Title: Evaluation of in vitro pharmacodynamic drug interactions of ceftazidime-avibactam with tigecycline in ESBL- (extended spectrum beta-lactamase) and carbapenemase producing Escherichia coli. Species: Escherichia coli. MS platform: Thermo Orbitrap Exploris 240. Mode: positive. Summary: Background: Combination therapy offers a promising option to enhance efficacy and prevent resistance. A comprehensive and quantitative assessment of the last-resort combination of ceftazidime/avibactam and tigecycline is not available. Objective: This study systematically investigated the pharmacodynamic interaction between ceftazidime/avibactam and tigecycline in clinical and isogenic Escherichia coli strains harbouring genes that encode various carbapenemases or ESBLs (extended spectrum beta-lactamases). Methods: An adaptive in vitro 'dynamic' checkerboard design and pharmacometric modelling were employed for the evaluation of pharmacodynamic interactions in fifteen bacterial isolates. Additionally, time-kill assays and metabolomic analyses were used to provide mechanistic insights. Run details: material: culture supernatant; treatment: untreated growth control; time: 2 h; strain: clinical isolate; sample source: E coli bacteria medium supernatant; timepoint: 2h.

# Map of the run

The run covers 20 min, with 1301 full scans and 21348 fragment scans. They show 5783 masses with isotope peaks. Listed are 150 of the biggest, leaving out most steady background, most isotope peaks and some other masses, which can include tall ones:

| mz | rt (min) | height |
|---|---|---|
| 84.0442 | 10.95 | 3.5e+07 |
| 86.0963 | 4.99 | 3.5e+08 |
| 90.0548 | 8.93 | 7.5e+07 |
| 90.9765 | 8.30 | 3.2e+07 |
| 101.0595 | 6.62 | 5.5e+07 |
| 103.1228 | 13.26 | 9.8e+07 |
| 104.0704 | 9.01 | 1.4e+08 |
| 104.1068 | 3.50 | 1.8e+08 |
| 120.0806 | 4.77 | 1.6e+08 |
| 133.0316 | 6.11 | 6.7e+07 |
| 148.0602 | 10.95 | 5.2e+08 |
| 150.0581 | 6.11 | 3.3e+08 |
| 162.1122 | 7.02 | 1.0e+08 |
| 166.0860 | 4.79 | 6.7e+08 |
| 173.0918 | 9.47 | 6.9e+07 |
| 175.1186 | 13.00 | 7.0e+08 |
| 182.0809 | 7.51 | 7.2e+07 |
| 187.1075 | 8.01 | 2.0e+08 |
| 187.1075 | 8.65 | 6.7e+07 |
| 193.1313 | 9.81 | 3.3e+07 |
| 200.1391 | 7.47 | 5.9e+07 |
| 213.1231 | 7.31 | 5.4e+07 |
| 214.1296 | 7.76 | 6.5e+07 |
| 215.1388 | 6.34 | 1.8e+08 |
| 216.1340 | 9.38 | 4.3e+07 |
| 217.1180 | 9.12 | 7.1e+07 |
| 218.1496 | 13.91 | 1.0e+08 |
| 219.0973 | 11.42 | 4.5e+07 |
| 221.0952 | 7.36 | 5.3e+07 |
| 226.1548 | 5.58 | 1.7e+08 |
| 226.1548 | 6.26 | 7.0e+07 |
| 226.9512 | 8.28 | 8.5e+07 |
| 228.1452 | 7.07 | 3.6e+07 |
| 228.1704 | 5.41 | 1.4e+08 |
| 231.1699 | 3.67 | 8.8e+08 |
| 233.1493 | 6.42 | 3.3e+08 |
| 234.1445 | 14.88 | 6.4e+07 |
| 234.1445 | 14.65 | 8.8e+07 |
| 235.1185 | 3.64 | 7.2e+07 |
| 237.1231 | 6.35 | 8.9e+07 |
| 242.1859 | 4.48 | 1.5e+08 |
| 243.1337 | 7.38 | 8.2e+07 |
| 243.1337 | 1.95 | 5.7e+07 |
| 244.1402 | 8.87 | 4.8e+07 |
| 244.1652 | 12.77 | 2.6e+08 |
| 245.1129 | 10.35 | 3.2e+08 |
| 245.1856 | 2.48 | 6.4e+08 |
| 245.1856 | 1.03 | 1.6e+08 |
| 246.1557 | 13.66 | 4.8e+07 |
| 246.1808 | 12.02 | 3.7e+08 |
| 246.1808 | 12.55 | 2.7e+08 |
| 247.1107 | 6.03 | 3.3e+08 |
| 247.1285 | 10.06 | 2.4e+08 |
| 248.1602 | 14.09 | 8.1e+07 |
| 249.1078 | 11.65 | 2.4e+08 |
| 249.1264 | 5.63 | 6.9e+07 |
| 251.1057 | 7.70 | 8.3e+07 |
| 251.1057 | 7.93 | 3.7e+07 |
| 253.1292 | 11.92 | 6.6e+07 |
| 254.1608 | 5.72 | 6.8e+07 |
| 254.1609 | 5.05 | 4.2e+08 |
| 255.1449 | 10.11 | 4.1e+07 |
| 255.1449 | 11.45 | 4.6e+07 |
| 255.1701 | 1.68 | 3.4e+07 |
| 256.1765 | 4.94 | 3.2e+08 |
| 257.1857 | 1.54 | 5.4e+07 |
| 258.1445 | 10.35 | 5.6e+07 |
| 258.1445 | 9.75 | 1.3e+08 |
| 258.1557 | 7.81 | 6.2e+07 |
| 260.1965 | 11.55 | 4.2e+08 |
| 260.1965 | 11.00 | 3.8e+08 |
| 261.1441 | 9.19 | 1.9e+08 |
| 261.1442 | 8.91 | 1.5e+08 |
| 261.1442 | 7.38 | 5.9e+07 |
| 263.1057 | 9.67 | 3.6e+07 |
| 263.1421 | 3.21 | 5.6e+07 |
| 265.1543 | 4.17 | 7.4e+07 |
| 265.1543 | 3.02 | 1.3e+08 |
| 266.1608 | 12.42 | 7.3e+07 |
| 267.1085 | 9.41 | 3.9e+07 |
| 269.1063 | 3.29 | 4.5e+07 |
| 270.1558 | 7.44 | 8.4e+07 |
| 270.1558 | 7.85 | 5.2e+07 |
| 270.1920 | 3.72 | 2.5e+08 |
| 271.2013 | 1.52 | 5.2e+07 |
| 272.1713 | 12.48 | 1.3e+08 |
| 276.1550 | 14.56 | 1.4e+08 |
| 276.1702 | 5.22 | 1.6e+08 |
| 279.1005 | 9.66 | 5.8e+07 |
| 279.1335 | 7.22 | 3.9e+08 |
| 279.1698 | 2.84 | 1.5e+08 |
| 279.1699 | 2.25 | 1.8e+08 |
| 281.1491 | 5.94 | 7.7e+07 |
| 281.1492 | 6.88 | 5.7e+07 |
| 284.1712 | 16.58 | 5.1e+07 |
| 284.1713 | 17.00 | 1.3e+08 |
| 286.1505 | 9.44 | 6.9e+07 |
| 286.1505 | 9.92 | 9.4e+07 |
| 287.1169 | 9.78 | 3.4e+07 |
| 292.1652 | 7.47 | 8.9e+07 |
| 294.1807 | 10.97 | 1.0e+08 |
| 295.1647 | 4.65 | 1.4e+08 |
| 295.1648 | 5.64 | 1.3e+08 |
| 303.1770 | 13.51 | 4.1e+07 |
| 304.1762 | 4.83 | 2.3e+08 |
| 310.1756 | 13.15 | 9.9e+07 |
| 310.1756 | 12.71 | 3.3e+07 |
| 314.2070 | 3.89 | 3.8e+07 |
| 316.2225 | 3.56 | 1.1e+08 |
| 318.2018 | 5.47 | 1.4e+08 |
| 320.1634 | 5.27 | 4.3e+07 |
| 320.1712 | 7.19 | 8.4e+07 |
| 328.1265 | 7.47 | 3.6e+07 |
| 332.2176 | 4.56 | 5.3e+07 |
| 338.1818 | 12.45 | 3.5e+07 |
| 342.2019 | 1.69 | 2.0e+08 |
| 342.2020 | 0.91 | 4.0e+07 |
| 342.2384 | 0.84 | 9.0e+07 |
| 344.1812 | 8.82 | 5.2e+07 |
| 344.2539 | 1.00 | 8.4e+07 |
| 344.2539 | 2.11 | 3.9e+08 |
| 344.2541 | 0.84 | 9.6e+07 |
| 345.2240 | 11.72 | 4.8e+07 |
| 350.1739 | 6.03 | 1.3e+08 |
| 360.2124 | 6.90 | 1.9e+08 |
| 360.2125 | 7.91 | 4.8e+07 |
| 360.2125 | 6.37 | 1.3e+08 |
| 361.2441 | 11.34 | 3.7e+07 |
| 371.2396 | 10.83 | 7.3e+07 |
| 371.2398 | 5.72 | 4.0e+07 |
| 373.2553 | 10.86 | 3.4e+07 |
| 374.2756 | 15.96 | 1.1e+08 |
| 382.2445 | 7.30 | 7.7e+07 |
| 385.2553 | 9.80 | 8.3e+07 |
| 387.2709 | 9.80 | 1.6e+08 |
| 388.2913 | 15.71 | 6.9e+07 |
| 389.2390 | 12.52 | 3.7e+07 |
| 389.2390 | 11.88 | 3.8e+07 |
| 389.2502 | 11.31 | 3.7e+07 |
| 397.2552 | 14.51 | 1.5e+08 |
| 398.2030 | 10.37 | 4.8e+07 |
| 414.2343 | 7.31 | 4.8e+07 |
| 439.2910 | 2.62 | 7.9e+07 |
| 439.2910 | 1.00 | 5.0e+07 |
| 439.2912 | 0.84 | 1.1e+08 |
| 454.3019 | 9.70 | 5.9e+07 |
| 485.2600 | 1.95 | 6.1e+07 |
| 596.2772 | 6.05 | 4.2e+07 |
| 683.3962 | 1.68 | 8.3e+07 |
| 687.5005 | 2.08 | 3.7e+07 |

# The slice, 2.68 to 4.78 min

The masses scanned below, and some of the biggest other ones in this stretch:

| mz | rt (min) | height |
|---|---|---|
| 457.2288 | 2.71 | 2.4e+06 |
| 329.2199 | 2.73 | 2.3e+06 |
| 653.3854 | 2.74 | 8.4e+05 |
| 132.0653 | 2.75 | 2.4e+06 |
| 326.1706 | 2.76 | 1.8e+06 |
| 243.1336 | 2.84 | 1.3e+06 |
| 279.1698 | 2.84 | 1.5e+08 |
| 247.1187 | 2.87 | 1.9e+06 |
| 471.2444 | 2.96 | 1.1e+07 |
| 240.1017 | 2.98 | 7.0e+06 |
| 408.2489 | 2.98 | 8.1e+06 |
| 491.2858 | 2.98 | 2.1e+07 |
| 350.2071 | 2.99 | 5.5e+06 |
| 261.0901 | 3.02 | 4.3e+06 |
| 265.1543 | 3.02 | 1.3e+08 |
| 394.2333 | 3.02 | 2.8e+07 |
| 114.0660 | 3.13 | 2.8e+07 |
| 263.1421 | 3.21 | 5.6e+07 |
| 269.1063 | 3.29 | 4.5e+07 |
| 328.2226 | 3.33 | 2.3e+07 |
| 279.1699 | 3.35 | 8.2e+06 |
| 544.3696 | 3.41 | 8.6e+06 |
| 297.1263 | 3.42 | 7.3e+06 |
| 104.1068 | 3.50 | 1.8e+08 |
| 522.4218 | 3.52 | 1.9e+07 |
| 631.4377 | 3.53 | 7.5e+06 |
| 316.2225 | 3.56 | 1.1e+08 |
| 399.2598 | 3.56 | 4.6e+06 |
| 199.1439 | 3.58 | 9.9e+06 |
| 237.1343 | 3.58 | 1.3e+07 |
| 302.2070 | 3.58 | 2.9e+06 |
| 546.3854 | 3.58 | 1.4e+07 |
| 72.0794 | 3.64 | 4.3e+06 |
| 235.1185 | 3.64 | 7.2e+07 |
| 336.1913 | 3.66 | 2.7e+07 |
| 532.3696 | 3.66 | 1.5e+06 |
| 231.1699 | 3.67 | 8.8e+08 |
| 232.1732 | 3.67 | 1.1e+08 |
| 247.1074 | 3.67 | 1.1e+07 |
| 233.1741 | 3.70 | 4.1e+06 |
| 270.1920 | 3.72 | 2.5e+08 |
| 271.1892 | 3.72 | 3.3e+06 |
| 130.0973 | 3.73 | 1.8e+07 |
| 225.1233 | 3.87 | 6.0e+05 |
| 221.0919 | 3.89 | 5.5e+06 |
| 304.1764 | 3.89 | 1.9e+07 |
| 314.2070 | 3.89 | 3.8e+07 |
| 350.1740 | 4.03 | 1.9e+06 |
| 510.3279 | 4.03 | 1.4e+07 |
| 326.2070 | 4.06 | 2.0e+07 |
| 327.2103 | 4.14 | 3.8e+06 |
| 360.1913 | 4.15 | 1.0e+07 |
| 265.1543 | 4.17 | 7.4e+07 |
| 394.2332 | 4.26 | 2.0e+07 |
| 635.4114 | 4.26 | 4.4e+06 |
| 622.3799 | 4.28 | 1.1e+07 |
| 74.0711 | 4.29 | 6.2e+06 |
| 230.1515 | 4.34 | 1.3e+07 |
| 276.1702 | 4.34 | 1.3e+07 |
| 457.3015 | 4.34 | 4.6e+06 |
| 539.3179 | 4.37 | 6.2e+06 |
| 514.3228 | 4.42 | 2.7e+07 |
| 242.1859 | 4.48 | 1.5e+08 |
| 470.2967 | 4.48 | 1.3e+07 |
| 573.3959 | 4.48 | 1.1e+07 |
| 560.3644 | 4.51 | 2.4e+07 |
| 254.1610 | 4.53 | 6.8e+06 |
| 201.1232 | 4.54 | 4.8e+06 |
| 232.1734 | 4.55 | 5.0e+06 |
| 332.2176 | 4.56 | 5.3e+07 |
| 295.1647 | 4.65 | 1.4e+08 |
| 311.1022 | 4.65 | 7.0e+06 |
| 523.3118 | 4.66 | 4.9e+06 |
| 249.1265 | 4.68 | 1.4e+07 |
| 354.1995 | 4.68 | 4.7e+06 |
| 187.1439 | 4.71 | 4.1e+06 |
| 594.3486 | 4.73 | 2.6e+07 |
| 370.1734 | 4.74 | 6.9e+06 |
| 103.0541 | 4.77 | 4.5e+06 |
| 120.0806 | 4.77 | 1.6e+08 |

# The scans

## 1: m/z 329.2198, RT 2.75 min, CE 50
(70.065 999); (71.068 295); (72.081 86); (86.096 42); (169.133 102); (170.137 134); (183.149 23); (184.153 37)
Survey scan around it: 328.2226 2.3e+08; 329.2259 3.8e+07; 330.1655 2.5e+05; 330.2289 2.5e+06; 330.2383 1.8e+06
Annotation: Low-mass fragments fit 169.133 C9H17N2O+, 72.081 C4H10N+, 70.065 C4H8N+. Possible markers: 70.065 (proline immonium). Formula: undetermined. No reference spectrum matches. The spectrum may be mixed.

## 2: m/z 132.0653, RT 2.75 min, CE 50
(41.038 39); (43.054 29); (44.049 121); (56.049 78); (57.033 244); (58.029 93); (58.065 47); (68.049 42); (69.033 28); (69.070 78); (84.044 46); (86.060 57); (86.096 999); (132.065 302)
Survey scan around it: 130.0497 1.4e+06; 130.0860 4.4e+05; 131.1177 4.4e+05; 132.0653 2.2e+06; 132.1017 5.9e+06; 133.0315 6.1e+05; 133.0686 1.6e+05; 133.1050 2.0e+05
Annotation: Composition C5H10NO3+; not identified further. Some main peaks are unassigned, so the spectrum may be mixed. The spectrum may be mixed.

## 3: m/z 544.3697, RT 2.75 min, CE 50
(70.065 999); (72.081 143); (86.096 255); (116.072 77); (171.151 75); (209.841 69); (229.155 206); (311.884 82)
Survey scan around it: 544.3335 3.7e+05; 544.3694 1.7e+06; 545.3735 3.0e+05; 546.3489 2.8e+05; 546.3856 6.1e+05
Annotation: Low-mass fragments fit 86.096 C5H12N+, 72.081 C4H10N+, 70.065 C4H8N+. Possible markers: 86.096 (leucine or isoleucine immonium), 70.065 (proline immonium). Formula: undetermined. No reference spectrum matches.

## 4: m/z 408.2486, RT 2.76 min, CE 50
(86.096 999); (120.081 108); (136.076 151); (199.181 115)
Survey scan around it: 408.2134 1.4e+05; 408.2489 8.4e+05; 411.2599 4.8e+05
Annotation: Ion C21H34N3O5+, likely [M+H]+ of C21H33N3O5; structure open. Class: Polypeptides.
Possible structures for C21H33N3O5 [M+H]+ (probability):
- Leu-Leu-Tyr, CC(C)CC(N)C(=O)NC(CC(C)C)C(=O)NC(Cc1ccc(O)cc1)C(=O)O (0.16)
- Ile-Leu-Tyr, CCC(C)C(N)C(=O)NC(CC(C)C)C(=O)NC(Cc1ccc(O)cc1)C(=O)O (0.09)
- Leu-Ile-Tyr, CCC(C)C(NC(=O)C(N)CC(C)C)C(=O)NC(Cc1ccc(O)cc1)C(=O)O (0.06)
- Ile-Ile-Tyr, CCC(C)C(N)C(=O)NC(C(=O)NC(Cc1ccc(O)cc1)C(=O)O)C(C)CC (0.04)
- not listed (0.65)
Peaks:
- 86.096 C5H12N+
- 120.081 C8H10N+
- 136.076 C8H10NO+

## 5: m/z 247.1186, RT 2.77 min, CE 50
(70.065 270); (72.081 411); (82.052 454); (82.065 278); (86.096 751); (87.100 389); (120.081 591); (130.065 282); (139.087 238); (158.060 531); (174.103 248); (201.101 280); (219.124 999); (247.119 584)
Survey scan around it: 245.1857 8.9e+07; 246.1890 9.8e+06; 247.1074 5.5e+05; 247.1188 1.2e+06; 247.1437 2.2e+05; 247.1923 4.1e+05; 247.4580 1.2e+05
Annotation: Ion formula probably C12H15N4O2+. The spectrum may be mixed.
Possible structures for C12H14N4O2 [M+H]+ (probability):
- O=C1NC(Cc2cnc[nH]2)C(=O)N2C=CCCC12 (in silico) (0.08)
- CC(C)C=c1[nH]c(=O)c(=Cc2c[nH]cn2)nc1O (0.03)
- not listed (0.89)
Peaks:
- 70.065 C4H8N+
- 72.081 C4H10N+
- 82.065 C5H8N+
- 120.081 C8H10N+
- 130.065 C9H8N+
- 139.087 C7H11N2O+
- 158.060 C10H8NO+
- 174.103 C10H12N3+
- 219.124 C11H15N4O+
- 247.119 C12H15N4O2+ precursor

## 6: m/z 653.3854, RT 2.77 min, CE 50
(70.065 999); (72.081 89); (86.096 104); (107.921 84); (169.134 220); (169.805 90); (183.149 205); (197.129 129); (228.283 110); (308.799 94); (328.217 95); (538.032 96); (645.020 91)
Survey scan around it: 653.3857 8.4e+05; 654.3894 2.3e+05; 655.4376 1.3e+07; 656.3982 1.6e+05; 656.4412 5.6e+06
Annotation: Low-mass fragments fit 169.134 C9H17N2O+, 86.096 C5H12N+, 72.081 C4H10N+, 70.065 C4H8N+. Possible markers: 70.065 (proline immonium). Formula: undetermined. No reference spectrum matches.

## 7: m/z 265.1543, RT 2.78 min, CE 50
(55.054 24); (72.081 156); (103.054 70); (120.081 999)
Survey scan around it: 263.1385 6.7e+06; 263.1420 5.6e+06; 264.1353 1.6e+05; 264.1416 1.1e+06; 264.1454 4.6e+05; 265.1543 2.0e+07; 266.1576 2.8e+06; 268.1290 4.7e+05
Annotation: [M+H]+ of C14H20N2O3; probably Phenylalanylvaline, CC(C)C(NC(=O)C(N)Cc1ccccc1)C(=O)O or a near isomer. Class: Carboxylic acids and derivatives.
Peaks:
- 72.081 C4H10N+
- 103.054 C8H7+
- 120.081 C8H10N+

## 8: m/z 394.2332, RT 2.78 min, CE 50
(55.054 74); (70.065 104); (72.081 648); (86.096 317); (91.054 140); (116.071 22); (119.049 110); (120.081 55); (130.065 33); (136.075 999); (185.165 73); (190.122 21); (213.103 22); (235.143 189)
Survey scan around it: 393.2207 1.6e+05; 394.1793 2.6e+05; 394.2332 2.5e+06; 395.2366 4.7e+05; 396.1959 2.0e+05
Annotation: [M+H]+ of C20H31N3O5; a weak lead is Tyr-Val-Leu, CC(C)CC(NC(=O)C(NC(=O)C(N)Cc1ccc(O)cc1)C(C)C)C(=O)O or something close to it.
Possible structures for C20H31N3O5 [M+H]+ (probability):
- Tyr-Val-Leu, CC(C)CC(NC(=O)C(NC(=O)C(N)Cc1ccc(O)cc1)C(C)C)C(=O)O (0.25)
- Tyr-Val-Ile, CCC(C)C(NC(=O)C(NC(=O)C(N)Cc1ccc(O)cc1)C(C)C)C(=O)O (0.07)
- not listed (0.68)
Peaks:
- 55.054 C4H7+
- 70.065 C4H8N+
- 72.081 C4H10N+
- 86.096 C5H12N+
- 91.054 C7H7+
- 119.049 C8H7O+
- 120.081 C8H10N+
- 136.075 C8H10NO+
- 185.165 C10H21N2O+
- 235.143 C13H19N2O2+

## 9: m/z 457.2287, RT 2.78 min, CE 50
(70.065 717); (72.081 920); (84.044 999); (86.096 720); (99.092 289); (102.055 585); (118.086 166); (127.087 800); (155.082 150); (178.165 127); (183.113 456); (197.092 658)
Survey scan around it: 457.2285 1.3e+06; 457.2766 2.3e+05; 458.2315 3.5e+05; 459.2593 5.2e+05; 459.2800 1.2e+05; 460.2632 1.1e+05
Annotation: Low-mass fragments fit 127.087 C6H11N2O+, 118.086 C5H12NO2+, 102.055 C4H8NO2+, 99.092 C5H11N2+, 86.096 C5H12N+, 84.044 C4H6NO+, 72.081 C4H10N+, 70.065 C4H8N+. Possible markers: 86.096 (leucine or isoleucine immonium), 84.044 (glutamate or glutamine fragment), 70.065 (proline immonium). Formula: undetermined. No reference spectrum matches.

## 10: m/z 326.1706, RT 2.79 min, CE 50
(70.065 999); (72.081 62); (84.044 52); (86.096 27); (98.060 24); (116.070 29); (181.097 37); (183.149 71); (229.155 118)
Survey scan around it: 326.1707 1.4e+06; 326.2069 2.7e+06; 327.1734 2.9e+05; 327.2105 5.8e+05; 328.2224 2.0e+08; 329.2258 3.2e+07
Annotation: Ion C15H24N3O5+, likely [M+H]+ of C15H23N3O5; structure open. The spectrum may be mixed.
Possible structures for C15H23N3O5 [M+H]+ (probability):
- CC(C)C(NC(=O)C1CCCN1C(=O)C1CCC(=O)N1)C(=O)O (in silico) (0.10)
- not listed (0.90)
Peaks:
- 70.065 C4H8N+
- 72.081 C4H10N+
- 84.044 C4H6NO+
- 183.149 C10H19N2O+
- 229.155 C11H21N2O3+

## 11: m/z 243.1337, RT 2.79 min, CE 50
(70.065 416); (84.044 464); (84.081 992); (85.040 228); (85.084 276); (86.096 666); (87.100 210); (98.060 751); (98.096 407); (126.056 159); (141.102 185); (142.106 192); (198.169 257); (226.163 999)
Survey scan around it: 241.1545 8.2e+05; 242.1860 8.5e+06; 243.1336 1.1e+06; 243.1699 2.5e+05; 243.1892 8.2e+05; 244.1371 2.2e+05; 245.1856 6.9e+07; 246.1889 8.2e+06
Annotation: Ion C11H19N2O4+, likely [M+H]+ of C11H18N2O4; structure open. Class: Carboxylic acids and derivatives.
Peaks:
- 70.065 C4H8N+
- 84.044 C4H6NO+
- 84.081 C5H10N+
- 85.040 C3H5N2O+
- 86.096 C5H12N+
- 98.060 C5H8NO+
- 98.096 C6H12N+
- 126.056 C6H8NO2+
- 141.102 C7H13N2O+

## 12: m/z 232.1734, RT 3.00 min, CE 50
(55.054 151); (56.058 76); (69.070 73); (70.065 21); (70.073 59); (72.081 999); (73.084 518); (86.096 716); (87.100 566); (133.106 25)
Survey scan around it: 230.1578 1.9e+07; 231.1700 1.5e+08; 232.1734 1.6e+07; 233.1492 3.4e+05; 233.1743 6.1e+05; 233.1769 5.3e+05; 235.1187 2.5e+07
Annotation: [M+H]+ of C11H22N2O3; a weak lead is ValylIsoleucine, CCC(C)C(NC(=O)C(N)C(C)C)C(=O)O or something close to it. Class: Carboxylic acids and derivatives. What was isolated is the M+1 isotope of that ion.

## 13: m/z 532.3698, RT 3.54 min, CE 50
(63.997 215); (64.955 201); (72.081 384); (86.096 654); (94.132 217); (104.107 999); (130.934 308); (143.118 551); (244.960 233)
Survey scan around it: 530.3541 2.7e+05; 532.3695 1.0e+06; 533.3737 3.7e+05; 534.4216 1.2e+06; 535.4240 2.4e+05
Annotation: Low-mass fragments fit 143.118 C7H15N2O+, 104.107 C5H14NO+, 86.096 C5H12N+, 72.081 C4H10N+. Possible markers: 104.107 (choline), 86.096 (leucine or isoleucine immonium). Formula: undetermined. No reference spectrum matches.

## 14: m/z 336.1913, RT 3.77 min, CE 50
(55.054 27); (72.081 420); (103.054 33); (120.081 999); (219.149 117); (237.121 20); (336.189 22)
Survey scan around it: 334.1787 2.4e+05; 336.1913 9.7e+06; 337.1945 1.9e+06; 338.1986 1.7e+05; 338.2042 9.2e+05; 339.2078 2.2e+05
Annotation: Ion C17H26N3O4+, likely [M+H]+ of C17H25N3O4; structure open.
Peaks:
- 72.081 C4H10N+
- 120.081 C8H10N+
- 219.149 C13H19N2O+
- 336.189 C17H26N3O4+ precursor

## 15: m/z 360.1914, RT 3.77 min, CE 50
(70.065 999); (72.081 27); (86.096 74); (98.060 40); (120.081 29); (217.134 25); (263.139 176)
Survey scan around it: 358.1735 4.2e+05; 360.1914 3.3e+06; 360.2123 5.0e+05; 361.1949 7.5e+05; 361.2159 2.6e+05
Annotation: [M+H]+ of C19H25N3O4; probably Pro-Pro-Phe, O=C(O)C(Cc1ccccc1)NC(=O)C1CCCN1C(=O)C1CCCN1 or a near isomer. Class: Polypeptides.
Peaks:
- 70.065 C4H8N+
- 86.096 C5H12N+
- 98.060 C5H8NO+
- 263.139 C14H19N2O3+

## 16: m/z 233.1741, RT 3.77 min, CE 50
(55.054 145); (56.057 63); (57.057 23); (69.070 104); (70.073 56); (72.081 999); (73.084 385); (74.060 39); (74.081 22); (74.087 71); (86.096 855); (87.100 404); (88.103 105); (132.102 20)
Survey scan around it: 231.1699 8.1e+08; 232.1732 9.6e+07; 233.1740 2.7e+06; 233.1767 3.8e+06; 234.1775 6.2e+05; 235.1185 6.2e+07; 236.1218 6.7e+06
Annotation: Low-mass fragments fit 86.096 C5H12N+, 72.081 C4H10N+, 69.070 C5H9+, 55.054 C4H7+. Possible markers: 86.096 (leucine or isoleucine immonium). Formula: undetermined. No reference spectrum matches.

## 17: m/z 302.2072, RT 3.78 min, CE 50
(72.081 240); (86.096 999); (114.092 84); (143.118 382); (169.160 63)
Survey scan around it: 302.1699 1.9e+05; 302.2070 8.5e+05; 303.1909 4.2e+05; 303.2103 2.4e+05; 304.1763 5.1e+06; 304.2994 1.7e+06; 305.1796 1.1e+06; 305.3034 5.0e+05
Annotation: Ion C14H28N3O4+, likely [M+H]+ of C14H27N3O4; structure open.
Possible structures for C14H27N3O4 [M+H]+ (probability):
- Ala-Val-Ile, CCC(C)C(NC(=O)C(NC(=O)C(C)N)C(C)C)C(=O)O (0.22)
- CC(C)CC(N)C(=O)NCC(=O)NC(CC(C)C)C(=O)O (0.10)
- Ala-Val-Leu, CC(C)CC(NC(=O)C(NC(=O)C(C)N)C(C)C)C(=O)O (0.08)
- Gly-Ile-Ile, CCC(C)C(NC(=O)C(NC(=O)CN)C(C)CC)C(=O)O (0.08)
- Gly-Leu-Ile, CCC(C)C(NC(=O)C(CC(C)C)NC(=O)CN)C(=O)O (0.05)
- not listed (0.47)
Peaks:
- 72.081 C4H10N+
- 86.096 C5H12N+
- 143.118 C7H15N2O+

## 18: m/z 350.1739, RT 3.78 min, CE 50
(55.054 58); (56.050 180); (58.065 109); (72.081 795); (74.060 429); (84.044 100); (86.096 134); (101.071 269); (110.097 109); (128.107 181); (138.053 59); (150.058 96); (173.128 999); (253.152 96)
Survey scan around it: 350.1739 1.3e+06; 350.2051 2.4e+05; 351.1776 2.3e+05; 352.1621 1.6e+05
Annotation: [M+H]+ of C14H27N3O5S; a weak lead is Thr-Val-Met, CSCCC(NC(=O)C(NC(=O)C(N)C(C)O)C(C)C)C(=O)O or something close to it. Class: Carboxylic acids and derivatives.
Peaks:
- 55.054 C4H7+
- 56.050 C3H6N+
- 58.065 C3H8N+
- 72.081 C4H10N+
- 74.060 C3H8NO+
- 84.044 C4H6NO+
- 86.096 C5H12N+
- 101.071 C4H9N2O+
- 110.097 C7H12N+
- 128.107 C7H14NO+
- 150.058 C5H12NO2S+
- 173.128 C8H17N2O2+

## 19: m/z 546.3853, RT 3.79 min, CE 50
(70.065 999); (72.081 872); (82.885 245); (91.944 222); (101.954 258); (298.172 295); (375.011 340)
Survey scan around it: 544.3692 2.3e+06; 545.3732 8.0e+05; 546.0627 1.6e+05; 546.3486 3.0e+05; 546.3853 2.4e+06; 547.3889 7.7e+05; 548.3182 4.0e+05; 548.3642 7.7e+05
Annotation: Low-mass fragments fit 72.081 C4H10N+, 70.065 C4H8N+. Possible markers: 70.065 (proline immonium). Formula: undetermined. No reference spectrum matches.

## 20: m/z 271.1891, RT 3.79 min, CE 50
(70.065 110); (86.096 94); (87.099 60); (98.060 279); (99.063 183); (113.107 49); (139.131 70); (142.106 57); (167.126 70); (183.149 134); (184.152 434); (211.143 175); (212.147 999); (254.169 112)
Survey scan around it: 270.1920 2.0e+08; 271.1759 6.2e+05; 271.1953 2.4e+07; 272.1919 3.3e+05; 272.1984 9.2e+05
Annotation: Low-mass fragments fit 86.096 C5H12N+, 70.065 C4H8N+. Formula: undetermined. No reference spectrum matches. The spectrum may be mixed.

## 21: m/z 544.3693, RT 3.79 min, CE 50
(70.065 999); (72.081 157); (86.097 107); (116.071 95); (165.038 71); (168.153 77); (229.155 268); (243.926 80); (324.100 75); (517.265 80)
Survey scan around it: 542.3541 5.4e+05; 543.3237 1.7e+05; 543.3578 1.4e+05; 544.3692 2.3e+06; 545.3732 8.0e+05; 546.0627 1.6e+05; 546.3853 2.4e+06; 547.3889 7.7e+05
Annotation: Low-mass fragments fit 86.097 C5H12N+, 72.081 C4H10N+, 70.065 C4H8N+. Possible markers: 70.065 (proline immonium). Formula: undetermined. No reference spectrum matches.

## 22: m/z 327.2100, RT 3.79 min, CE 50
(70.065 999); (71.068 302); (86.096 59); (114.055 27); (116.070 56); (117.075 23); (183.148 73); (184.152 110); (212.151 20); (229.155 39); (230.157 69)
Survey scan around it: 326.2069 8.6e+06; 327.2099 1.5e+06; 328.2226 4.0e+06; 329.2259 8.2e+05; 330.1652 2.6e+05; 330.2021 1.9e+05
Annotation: Ion C16H28N3O4+, likely [M+H]+ of C16H27N3O4; structure open. What was isolated is the M+1 isotope of that ion.

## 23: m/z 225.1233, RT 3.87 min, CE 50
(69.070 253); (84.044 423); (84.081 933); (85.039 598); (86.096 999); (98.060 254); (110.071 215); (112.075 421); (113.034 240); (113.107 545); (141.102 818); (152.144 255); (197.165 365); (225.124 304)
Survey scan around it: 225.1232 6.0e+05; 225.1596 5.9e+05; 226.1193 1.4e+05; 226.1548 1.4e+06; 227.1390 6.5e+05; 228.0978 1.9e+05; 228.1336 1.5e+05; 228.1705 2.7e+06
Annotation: Ion formula probably C11H17N2O3+.
Peaks:
- 69.070 C5H9+
- 84.044 C4H6NO+
- 84.081 C5H10N+
- 85.039 C3H5N2O+
- 86.096 C5H12N+
- 98.060 C5H8NO+
- 112.075 C6H10NO+
- 113.034 C4H5N2O2+
- 113.107 C6H13N2+
- 141.102 C7H13N2O+
- 225.124 C11H17N2O3+ precursor

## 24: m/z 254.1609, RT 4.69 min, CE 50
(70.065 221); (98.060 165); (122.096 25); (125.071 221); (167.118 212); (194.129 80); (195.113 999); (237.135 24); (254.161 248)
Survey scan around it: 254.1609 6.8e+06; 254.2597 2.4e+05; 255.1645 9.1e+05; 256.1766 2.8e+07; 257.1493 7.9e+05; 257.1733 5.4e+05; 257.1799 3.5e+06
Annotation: [M+H]+ of C11H19N5O2; a weak lead is Verpacamide A, NC(N)=NCCCC1NC(=O)C2CCCN2C1=O or something close to it. Class: Carboxylic acids and derivatives.
Peaks:
- 70.065 C4H8N+
- 98.060 C5H8NO+
- 125.071 C6H9N2O+
- 167.118 C9H15N2O+
- 194.129 C10H16N3O+
- 195.113 C10H15N2O2+
- 254.161 C11H20N5O2+ precursor

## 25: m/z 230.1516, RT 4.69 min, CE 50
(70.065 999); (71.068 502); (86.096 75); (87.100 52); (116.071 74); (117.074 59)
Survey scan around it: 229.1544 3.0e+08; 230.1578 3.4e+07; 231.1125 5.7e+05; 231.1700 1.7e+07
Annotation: Low-mass fragments fit 116.071 C5H10NO2+, 86.096 C5H12N+, 70.065 C4H8N+. Possible markers: 70.065 (proline immonium). Formula: undetermined. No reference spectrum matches. The spectrum may be mixed.

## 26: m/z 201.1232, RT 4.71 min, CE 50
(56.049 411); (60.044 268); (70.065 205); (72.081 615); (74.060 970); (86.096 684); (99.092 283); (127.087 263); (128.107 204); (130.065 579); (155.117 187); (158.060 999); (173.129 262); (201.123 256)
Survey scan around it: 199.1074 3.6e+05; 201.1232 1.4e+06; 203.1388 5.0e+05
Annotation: Composition C9H17N2O3+; not identified further. A better scan would help confirm this.
Peaks:
- 56.049 C3H6N+
- 60.044 C2H6NO+
- 70.065 C4H8N+
- 72.081 C4H10N+
- 74.060 C3H8NO+
- 86.096 C5H12N+
- 99.092 C5H11N2+
- 127.087 C6H11N2O+
- 128.107 C7H14NO+
- 130.065 C9H8N+
- 155.117 C8H15N2O+
- 173.129 C8H17N2O2+
- 201.123 C9H17N2O3+ precursor

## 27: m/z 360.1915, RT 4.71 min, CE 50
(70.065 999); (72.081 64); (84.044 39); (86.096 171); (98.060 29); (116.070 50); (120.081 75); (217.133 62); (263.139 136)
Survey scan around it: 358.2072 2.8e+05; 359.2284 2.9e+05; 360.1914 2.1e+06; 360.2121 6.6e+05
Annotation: [M+H]+ of C19H25N3O4; probably Pro-Pro-Phe, O=C(O)C(Cc1ccccc1)NC(=O)C1CCCN1C(=O)C1CCCN1 or a near isomer. Class: Polypeptides.
Peaks:
- 70.065 C4H8N+
- 72.081 C4H10N+
- 86.096 C5H12N+
- 116.070 C5H10NO2+
- 120.081 C8H10N+
- 217.133 C13H17N2O+
- 263.139 C14H19N2O3+

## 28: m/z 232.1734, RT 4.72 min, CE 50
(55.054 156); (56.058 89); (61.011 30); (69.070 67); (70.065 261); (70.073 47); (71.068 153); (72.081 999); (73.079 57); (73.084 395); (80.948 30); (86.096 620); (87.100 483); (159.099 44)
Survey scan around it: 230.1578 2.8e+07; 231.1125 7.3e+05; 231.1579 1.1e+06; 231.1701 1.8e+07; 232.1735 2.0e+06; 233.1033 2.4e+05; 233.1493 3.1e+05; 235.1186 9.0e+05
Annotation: [M+H]+ of C11H22N2O3; a weak lead is ValylIsoleucine, CCC(C)C(NC(=O)C(N)C(C)C)C(=O)O or something close to it. Class: Carboxylic acids and derivatives. What was isolated is the M+1 isotope of that ion.

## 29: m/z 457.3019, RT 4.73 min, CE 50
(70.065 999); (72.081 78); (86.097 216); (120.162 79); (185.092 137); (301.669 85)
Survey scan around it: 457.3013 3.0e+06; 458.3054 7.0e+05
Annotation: Ion formula probably C22H41N4O6+.
Peaks:
- 70.065 C4H8N+
- 72.081 C4H10N+
- 86.097 C5H12N+
- 185.092 C8H13N2O3+

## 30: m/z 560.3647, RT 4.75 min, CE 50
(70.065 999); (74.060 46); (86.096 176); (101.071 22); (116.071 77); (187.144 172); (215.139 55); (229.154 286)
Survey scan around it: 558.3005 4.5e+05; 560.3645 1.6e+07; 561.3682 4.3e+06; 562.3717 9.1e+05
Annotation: Ion formula probably C26H50N5O8+. Another ion of the same compound would help confirm this.
Peaks:
- 70.065 C4H8N+
- 74.060 C3H8NO+
- 86.096 C5H12N+
- 116.071 C5H10NO2+
- 187.144 C9H19N2O2+
- 215.139 C10H19N2O3+
- 229.154 C11H21N2O3+

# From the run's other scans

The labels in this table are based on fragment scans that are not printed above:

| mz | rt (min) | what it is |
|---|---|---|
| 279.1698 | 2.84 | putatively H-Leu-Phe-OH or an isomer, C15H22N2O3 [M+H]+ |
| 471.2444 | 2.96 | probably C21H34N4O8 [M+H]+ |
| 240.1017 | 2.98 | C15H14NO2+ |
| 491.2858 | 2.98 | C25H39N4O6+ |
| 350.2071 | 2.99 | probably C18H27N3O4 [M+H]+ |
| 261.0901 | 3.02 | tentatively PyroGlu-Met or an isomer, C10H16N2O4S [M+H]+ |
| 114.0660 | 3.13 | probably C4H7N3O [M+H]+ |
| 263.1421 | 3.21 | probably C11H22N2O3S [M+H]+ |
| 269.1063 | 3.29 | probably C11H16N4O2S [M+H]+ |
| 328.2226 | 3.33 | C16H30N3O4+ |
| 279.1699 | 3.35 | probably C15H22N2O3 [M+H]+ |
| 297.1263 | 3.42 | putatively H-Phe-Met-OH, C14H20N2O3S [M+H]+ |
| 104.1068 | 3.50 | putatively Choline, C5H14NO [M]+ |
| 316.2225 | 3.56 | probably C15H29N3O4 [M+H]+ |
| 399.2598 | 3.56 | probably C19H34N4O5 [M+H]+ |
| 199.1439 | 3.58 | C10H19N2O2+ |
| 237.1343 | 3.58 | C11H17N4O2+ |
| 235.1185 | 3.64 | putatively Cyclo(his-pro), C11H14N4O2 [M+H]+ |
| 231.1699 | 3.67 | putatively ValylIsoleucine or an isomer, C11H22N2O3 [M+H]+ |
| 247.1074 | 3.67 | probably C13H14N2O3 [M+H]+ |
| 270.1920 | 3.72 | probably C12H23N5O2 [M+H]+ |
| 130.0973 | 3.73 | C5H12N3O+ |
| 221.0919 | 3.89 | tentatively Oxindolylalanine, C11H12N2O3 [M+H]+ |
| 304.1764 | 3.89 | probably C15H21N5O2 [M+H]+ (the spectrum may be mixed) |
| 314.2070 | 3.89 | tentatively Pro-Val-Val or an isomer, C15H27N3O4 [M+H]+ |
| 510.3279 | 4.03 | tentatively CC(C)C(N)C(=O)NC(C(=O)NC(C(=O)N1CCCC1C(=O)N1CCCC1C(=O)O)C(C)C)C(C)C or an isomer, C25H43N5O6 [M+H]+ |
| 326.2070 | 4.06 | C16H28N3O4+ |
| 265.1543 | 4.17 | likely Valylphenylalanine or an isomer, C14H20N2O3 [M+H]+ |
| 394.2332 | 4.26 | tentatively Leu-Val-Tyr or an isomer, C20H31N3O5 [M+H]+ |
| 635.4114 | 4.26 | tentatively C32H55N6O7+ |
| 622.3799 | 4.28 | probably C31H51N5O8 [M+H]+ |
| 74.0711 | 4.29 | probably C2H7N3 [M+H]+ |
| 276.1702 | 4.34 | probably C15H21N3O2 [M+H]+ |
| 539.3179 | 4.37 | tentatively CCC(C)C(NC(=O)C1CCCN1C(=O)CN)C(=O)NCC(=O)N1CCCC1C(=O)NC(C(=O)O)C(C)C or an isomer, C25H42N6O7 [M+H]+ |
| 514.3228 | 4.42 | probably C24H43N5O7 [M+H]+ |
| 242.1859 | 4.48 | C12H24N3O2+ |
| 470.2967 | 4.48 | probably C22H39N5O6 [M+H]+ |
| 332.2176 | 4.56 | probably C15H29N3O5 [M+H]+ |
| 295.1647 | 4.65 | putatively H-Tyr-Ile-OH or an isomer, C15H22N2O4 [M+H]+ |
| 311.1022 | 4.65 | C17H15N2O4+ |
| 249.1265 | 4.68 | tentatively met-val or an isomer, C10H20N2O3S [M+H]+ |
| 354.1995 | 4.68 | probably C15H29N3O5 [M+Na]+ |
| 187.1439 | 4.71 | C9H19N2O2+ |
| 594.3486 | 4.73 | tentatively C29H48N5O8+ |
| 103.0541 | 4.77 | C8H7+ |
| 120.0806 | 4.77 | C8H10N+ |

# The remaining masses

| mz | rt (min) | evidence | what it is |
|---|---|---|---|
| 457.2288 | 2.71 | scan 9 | unknown |
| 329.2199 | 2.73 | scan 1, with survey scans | probably an isotope peak of 328.2225 |
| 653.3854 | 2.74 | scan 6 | unknown |
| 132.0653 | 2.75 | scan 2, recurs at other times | probably C5H10NO3+ (the spectrum may be mixed) (perhaps background, or a peak's tail) |
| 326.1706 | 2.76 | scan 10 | probably C15H23N3O5 [M+H]+ (the spectrum may be mixed) |
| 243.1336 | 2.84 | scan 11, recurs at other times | probably C11H18N2O4 [M+H]+ (perhaps background, or a peak's tail) |
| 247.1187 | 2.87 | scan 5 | tentatively C12H15N4O2+ (the spectrum may be mixed) |
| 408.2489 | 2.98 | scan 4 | probably C21H33N3O5 [M+H]+ |
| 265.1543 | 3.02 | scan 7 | likely Phenylalanylvaline or an isomer, C14H20N2O3 [M+H]+ |
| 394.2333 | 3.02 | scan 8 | tentatively Tyr-Val-Leu or an isomer, C20H31N3O5 [M+H]+ |
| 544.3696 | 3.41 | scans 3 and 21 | unknown |
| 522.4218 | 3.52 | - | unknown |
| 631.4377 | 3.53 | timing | probably [2M+H]+ of the molecule that gives 316.2225 (C15H29N3O4) |
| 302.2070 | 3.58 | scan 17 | probably C14H27N3O4 [M+H]+ |
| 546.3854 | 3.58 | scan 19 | unknown |
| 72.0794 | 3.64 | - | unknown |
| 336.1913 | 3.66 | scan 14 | probably C17H25N3O4 [M+H]+ |
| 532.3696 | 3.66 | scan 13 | unknown |
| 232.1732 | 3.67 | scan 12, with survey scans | probably an isotope peak of 231.1699 |
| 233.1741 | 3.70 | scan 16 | unknown |
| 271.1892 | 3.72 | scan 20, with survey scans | probably an isotope peak of 270.1920 |
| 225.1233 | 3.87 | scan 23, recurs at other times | tentatively C11H17N2O3+ (perhaps background, or a peak's tail) |
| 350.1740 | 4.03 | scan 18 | tentatively Thr-Val-Met or an isomer, C14H27N3O5S [M+H]+ |
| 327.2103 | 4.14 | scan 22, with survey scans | probably an isotope peak of 326.2070 |
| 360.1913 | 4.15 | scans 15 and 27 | likely Pro-Pro-Phe or an isomer, C19H25N3O4 [M+H]+ |
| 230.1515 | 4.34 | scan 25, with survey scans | probably an isotope peak of 229.1543 |
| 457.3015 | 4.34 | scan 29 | tentatively C22H41N4O6+ |
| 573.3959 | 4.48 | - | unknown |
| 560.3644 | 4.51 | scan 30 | tentatively C26H50N5O8+ |
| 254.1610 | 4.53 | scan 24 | tentatively Verpacamide A or an isomer, C11H19N5O2 [M+H]+ |
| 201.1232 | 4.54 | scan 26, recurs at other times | probably C9H17N2O3+ (perhaps background, or a peak's tail) |
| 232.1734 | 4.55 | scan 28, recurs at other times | perhaps an isotope peak of C11H23N2O3+ (perhaps background, or a peak's tail) |
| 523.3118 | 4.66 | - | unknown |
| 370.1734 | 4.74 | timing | probably [M+K]+ of the molecule that gives 354.1995 (C15H29N3O5) |

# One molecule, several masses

- At 3.56 min, 2 masses probably come from one molecule, C15H29N3O4: 316.2225 [M+H]+ and 631.4377 [2M+H]+.
- At 4.68 min, 2 masses probably come from one molecule, C15H29N3O5: 354.1995 [M+Na]+ and 370.1734 [M+K]+.